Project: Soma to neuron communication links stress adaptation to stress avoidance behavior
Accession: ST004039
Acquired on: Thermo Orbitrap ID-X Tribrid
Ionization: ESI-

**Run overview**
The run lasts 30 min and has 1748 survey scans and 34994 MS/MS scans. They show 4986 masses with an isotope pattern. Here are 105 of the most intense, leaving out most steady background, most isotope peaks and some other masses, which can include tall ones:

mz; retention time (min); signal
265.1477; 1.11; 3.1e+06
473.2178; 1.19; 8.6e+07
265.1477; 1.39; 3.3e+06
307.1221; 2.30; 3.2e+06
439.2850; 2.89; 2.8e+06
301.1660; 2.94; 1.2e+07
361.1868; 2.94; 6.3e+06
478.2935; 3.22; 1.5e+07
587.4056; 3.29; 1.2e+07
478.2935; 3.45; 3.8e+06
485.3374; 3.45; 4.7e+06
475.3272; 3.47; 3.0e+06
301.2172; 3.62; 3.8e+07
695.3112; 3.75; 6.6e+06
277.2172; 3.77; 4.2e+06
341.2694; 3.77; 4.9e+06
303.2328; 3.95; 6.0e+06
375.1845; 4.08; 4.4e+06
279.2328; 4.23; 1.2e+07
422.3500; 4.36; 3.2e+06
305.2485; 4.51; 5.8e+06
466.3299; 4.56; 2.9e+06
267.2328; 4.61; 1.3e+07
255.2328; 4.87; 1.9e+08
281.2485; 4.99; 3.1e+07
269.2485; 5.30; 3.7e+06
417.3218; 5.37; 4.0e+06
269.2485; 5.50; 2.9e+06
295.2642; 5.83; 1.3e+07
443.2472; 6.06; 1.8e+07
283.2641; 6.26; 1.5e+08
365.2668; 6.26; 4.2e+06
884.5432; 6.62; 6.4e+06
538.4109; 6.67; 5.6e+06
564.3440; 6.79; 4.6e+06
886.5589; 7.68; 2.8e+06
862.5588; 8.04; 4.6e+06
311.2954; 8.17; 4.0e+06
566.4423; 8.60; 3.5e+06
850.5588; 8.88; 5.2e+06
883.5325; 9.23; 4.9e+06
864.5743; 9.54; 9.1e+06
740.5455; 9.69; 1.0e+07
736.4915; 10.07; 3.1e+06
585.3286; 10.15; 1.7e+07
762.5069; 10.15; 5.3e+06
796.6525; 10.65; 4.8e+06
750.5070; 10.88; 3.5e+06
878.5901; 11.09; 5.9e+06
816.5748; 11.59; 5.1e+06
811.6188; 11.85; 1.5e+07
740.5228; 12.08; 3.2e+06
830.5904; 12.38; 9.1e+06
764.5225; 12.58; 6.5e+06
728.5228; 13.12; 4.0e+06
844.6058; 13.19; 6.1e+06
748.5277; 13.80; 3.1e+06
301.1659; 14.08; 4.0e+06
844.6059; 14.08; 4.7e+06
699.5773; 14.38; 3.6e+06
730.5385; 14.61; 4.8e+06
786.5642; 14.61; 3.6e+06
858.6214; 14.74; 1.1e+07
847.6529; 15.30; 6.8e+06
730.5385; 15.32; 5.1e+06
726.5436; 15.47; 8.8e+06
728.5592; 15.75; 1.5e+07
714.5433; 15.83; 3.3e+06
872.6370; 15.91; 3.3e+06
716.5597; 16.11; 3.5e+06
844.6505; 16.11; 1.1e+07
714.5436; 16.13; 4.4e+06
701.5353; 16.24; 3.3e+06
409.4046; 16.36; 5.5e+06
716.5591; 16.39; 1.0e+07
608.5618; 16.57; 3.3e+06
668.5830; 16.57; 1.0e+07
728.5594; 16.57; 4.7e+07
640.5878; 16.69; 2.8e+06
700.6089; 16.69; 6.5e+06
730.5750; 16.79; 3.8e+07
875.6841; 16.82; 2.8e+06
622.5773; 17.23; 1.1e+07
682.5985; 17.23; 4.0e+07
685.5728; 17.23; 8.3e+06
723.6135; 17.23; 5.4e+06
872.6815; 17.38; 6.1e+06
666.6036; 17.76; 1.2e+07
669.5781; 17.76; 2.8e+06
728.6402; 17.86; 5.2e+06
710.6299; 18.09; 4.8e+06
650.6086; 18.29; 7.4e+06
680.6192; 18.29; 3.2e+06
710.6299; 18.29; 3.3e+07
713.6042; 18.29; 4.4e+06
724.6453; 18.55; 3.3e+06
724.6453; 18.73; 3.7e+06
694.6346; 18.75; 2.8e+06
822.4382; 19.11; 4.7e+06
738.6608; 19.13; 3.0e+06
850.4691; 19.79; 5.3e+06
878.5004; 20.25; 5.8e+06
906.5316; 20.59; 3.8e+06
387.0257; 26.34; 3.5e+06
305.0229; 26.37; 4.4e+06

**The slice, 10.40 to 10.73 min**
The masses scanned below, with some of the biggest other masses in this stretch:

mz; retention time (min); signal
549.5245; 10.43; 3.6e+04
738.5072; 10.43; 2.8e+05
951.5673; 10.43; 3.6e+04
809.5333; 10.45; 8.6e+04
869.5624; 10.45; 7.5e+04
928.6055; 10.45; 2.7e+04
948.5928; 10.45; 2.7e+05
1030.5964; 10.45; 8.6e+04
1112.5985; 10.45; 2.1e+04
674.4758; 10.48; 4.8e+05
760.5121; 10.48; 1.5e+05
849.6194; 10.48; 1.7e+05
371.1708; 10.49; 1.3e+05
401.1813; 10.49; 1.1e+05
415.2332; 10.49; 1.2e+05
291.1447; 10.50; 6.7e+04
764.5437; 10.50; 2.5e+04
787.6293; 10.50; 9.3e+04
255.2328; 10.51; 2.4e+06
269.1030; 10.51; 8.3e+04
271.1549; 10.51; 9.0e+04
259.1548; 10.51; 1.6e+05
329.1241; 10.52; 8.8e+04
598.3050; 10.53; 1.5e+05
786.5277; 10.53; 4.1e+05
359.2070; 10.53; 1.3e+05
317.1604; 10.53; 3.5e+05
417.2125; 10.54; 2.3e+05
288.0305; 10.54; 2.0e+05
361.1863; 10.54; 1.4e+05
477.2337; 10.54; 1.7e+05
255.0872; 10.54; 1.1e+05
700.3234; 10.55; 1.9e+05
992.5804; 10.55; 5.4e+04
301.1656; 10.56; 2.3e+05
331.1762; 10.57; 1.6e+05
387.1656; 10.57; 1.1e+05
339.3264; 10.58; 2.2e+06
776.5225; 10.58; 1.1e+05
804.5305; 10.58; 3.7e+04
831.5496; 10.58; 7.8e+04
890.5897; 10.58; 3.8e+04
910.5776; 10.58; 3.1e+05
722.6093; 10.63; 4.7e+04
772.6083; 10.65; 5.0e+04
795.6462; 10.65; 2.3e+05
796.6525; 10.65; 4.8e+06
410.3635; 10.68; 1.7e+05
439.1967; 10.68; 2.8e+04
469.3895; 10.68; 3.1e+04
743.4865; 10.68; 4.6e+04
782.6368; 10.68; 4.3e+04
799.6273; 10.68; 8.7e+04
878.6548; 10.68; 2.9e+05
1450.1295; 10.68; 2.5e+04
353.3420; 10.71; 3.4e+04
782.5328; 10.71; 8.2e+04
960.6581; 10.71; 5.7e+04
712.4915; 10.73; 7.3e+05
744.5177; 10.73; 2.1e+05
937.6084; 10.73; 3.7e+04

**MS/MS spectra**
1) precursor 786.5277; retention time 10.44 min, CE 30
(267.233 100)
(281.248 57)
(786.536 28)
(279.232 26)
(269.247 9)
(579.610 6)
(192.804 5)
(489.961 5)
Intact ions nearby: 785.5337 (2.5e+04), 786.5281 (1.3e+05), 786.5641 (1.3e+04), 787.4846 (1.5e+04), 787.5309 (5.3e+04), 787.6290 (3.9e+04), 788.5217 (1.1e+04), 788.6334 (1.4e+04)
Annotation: Best ion formula, uncertain: C42H77NO10P-. (p = 0.62).
Fragment ions: 267.233 C17H31O2-; 279.232 C18H31O2-; 281.248 C18H33O2-; 786.536 C42H77NO10P- (precursor)

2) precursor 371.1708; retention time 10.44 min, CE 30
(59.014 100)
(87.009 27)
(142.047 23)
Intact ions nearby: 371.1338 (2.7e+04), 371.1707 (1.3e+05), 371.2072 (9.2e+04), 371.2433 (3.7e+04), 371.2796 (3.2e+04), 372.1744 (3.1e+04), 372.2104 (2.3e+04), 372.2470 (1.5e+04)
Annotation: Best ion formula, uncertain: C18H27O8-. (p = 0.81) The spectrum may be mixed.
Fragment ions: 59.014 C2H3O2-; 87.009 C3H3O3-

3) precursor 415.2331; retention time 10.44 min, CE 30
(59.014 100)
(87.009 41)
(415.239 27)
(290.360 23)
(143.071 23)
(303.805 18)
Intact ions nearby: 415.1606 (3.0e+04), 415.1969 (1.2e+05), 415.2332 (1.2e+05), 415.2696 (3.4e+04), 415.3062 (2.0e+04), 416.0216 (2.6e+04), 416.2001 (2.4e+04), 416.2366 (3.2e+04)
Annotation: Best ion formula, uncertain: C21H35O8-. (p = 0.90) The spectrum may be mixed.
Fragment ions: 59.014 C2H3O2-; 87.009 C3H3O3-; 143.071 C7H11O3-

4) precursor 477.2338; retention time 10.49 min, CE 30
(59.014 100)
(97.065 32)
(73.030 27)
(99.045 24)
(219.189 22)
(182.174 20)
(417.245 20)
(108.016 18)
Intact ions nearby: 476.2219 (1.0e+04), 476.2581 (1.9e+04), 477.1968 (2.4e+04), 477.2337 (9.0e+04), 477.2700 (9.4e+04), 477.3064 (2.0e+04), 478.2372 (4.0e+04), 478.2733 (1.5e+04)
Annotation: Composition C22H37O11-; not identified further. (p = 0.96).
Fragment ions: 59.014 C2H3O2-; 73.030 C3H5O2-; 97.065 C6H9O-; 99.045 C5H7O2-

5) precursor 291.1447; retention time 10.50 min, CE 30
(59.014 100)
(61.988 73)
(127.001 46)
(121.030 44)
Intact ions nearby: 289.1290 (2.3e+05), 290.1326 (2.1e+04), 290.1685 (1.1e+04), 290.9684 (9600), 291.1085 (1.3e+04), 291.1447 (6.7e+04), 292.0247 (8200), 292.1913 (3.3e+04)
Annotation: Composition C13H23O7-; not identified further. This ion alone may not settle the call. (p = 0.97).
Fragment ions: 59.014 C2H3O2-; 121.030 C7H5O2-

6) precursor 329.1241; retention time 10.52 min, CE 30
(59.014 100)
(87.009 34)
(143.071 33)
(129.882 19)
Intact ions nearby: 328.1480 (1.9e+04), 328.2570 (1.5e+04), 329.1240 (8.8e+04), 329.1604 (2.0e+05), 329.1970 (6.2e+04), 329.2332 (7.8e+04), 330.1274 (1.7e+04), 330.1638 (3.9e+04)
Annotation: Best ion formula, uncertain: C15H21O8-. This scan alone may not settle the call. (p = 0.88) The spectrum may be mixed.
Fragment ions: 59.014 C2H3O2-; 87.009 C3H3O3-; 143.071 C7H11O3- (loss of C8H10O5)

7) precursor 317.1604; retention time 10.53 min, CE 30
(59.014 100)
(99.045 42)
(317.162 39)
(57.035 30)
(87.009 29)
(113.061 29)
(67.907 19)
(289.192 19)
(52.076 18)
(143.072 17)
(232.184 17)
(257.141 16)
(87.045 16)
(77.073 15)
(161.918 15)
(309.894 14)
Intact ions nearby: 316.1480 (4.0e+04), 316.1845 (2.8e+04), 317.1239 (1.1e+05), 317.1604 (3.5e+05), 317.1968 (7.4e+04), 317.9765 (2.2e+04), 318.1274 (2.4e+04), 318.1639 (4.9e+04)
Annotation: Composition C15H25O7-; not identified further. (p = 0.92).
Fragment ions: 57.035 C3H5O-; 59.014 C2H3O2-; 87.009 C3H3O3-; 87.045 C4H7O2-; 99.045 C5H7O2-; 113.061 C6H9O2-; 143.072 C7H11O3- (loss of C8H14O4); 317.162 C15H25O7- (precursor)

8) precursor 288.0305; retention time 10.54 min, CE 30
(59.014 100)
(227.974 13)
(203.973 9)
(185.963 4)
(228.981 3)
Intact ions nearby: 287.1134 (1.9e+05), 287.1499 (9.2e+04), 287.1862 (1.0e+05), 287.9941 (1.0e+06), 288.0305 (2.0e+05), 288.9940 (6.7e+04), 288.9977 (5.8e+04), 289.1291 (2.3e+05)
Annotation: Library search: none. Candidate ion formulas, none certain: C11H12Cl2N3O2-, score 0.28. The spectrum may be mixed.

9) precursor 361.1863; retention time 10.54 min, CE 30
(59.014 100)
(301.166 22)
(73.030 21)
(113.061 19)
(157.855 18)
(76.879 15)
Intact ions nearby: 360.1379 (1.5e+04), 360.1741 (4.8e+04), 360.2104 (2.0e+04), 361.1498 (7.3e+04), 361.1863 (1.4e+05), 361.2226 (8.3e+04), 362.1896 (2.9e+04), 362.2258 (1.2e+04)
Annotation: Composition C17H29O8-; not identified further. (p = 0.94).
Fragment ions: 59.014 C2H3O2-; 73.030 C3H5O2-; 113.061 C6H9O2-; 301.166 C15H25O6- (loss of C2H4O2)

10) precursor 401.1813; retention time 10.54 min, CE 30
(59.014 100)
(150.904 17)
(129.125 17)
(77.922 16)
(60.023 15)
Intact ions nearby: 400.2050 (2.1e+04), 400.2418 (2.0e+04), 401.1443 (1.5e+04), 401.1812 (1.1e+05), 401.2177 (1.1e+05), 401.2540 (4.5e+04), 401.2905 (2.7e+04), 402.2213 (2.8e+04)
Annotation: Best ion formula, uncertain: C19H29O9-. This scan alone may not settle the call. (p = 0.90) The spectrum may be mixed.
Fragment ions: 59.014 C2H3O2-

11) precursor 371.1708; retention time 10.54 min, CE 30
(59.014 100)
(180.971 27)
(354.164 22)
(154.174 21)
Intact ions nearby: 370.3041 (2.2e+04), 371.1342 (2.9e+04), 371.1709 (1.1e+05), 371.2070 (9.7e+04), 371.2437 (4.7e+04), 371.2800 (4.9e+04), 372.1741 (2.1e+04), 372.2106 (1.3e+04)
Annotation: Best ion formula, uncertain: C18H27O8-. (p = 0.85) The spectrum may be mixed.
Fragment ions: 59.014 C2H3O2-

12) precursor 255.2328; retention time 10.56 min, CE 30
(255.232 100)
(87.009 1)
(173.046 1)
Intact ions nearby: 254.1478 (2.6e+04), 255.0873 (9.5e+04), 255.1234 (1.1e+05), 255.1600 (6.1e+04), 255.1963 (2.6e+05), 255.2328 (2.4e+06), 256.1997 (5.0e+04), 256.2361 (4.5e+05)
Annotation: Best ion formula, uncertain: C16H31O2-. This scan alone may not settle the call.

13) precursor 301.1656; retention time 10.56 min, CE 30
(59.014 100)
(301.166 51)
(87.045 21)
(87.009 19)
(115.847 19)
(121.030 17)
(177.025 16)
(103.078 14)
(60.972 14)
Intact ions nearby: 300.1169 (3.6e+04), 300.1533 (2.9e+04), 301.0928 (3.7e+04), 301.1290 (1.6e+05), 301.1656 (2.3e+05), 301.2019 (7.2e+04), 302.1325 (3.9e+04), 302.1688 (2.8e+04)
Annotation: Composition C15H25O6-; not identified further. (p = 0.99).
Fragment ions: 59.014 C2H3O2-; 87.009 C3H3O3-; 87.045 C4H7O2-; 121.030 C7H5O2-; 301.166 C15H25O6- (precursor)

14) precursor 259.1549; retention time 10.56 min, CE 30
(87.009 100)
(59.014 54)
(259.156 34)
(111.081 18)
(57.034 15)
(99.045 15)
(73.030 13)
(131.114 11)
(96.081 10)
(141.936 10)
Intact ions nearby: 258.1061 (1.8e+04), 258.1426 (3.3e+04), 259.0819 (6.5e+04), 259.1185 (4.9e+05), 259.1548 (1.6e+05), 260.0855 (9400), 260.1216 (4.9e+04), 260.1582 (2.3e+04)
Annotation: Composition C13H23O5-; not identified further. (p = 1.00).
Fragment ions: 57.034 C3H5O-; 59.014 C2H3O2-; 73.030 C3H5O2- (loss of C10H18O3); 87.009 C3H3O3- (loss of C10H20O2); 99.045 C5H7O2- (loss of C8H16O3); 111.081 C7H11O- (loss of C6H12O4); 259.156 C13H23O5- (precursor)

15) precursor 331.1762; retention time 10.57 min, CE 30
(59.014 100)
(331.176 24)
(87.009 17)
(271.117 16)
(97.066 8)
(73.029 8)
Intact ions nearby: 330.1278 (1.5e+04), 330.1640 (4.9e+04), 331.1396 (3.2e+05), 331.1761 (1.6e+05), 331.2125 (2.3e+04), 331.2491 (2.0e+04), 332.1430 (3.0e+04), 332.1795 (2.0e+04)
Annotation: Composition C16H27O7-; not identified further. (p = 0.98).
Fragment ions: 59.014 C2H3O2-; 73.029 C3H5O2-; 87.009 C3H3O3-; 97.066 C6H9O-; 331.176 C16H27O7- (precursor)

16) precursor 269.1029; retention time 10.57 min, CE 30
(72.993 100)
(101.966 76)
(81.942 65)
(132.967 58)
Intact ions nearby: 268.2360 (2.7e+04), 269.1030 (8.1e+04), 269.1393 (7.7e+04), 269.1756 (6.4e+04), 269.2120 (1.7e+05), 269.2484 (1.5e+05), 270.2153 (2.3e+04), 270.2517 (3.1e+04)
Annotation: Best ion formula, uncertain: C13H17O6-. This scan alone may not settle the call. The spectrum may be mixed.

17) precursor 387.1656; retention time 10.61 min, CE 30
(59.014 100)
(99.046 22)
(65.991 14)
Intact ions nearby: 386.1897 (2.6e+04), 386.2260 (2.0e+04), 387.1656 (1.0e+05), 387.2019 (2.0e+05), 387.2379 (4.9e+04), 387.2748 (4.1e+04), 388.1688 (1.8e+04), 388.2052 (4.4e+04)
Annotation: Composition C18H27O9-; not identified further. (p = 0.94).
Fragment ions: 59.014 C2H3O2-; 99.046 C5H7O2-

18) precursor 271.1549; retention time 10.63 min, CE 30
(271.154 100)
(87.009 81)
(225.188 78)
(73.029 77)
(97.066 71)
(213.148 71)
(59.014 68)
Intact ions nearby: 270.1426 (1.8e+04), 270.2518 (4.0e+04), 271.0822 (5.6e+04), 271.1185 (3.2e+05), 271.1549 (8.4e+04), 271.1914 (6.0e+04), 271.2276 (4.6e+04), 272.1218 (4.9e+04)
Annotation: Composition C14H23O5-; not identified further. (p = 0.99).
Fragment ions: 59.014 C2H3O2-; 73.029 C3H5O2- (loss of C11H18O3); 87.009 C3H3O3- (loss of C11H20O2); 97.066 C6H9O- (loss of C8H14O4); 271.154 C14H23O5- (precursor)

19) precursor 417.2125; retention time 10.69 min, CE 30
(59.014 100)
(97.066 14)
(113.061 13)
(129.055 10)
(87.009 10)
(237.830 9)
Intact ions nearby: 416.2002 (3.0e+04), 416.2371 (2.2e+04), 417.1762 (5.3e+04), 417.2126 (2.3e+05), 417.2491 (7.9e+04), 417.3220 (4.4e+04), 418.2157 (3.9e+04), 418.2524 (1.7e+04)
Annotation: Composition C20H33O9-; not identified further. (p = 0.97).
Fragment ions: 59.014 C2H3O2-; 87.009 C3H3O3-; 97.066 C6H9O-; 113.061 C6H9O2-; 129.055 C6H9O3-

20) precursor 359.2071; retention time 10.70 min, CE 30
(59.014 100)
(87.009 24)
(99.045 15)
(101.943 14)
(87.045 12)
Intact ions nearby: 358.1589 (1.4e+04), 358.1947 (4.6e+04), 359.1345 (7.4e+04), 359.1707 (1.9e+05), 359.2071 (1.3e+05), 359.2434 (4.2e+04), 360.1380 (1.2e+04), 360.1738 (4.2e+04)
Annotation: Composition C18H31O7-; not identified further. (p = 0.94).
Fragment ions: 59.014 C2H3O2-; 87.009 C3H3O3-; 87.045 C4H7O2-; 99.045 C5H7O2-

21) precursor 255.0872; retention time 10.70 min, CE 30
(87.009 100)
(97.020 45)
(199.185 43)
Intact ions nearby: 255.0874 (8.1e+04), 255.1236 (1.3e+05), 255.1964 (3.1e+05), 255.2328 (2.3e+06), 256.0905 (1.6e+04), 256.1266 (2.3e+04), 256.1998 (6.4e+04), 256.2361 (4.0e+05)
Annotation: Composition C12H15O6-; not identified further. (p = 0.92).
Fragment ions: 87.009 C3H3O3- (loss of C9H12O3)

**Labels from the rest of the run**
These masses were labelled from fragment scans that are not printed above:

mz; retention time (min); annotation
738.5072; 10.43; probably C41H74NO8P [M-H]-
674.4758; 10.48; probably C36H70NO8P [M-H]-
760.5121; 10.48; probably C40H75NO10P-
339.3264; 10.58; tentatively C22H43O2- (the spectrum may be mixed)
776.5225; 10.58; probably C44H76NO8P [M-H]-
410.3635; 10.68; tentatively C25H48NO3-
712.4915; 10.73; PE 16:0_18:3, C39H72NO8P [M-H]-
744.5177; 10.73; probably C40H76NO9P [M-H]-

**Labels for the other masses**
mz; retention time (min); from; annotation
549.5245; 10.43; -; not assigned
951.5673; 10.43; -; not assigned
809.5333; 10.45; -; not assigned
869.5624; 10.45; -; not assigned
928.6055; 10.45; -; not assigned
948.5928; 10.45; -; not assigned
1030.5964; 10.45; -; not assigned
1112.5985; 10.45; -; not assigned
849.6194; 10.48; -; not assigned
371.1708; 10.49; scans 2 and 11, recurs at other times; tentatively C18H27O8- (the spectrum may be mixed) (perhaps background, or a peak's tail)
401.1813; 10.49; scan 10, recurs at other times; tentatively C19H29O9- (the spectrum may be mixed) (perhaps background, or a peak's tail)
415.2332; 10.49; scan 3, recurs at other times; tentatively C21H35O8- (the spectrum may be mixed) (perhaps background, or a peak's tail)
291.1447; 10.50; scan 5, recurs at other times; probably C13H23O7- (perhaps background, or a peak's tail)
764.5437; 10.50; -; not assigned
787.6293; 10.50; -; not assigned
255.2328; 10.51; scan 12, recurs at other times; tentatively C16H31O2- (perhaps background, or a peak's tail)
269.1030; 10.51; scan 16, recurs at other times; tentatively C13H17O6- (the spectrum may be mixed) (perhaps background, or a peak's tail)
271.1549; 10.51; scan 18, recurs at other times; C14H23O5- (perhaps background, or a peak's tail)
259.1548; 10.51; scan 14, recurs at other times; C13H23O5- (perhaps background, or a peak's tail)
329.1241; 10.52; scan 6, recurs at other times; tentatively C15H21O8- (the spectrum may be mixed) (perhaps background, or a peak's tail)
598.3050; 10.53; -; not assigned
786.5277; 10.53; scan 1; tentatively C42H77NO10P-
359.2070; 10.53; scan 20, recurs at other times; C18H31O7- (perhaps background, or a peak's tail)
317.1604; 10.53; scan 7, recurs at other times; C15H25O7- (perhaps background, or a peak's tail)
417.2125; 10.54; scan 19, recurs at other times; C20H33O9- (perhaps background, or a peak's tail)
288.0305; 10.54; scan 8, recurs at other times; not assigned (perhaps background, or a peak's tail)
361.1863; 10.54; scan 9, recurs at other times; C17H29O8- (perhaps background, or a peak's tail)
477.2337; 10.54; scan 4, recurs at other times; C22H37O11- (perhaps background, or a peak's tail)
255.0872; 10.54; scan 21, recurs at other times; C12H15O6- (perhaps background, or a peak's tail)
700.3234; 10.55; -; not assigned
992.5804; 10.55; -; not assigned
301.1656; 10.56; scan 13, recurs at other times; C15H25O6- (perhaps background, or a peak's tail)
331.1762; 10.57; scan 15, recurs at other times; C16H27O7- (perhaps background, or a peak's tail)
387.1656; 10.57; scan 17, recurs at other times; C18H27O9- (perhaps background, or a peak's tail)
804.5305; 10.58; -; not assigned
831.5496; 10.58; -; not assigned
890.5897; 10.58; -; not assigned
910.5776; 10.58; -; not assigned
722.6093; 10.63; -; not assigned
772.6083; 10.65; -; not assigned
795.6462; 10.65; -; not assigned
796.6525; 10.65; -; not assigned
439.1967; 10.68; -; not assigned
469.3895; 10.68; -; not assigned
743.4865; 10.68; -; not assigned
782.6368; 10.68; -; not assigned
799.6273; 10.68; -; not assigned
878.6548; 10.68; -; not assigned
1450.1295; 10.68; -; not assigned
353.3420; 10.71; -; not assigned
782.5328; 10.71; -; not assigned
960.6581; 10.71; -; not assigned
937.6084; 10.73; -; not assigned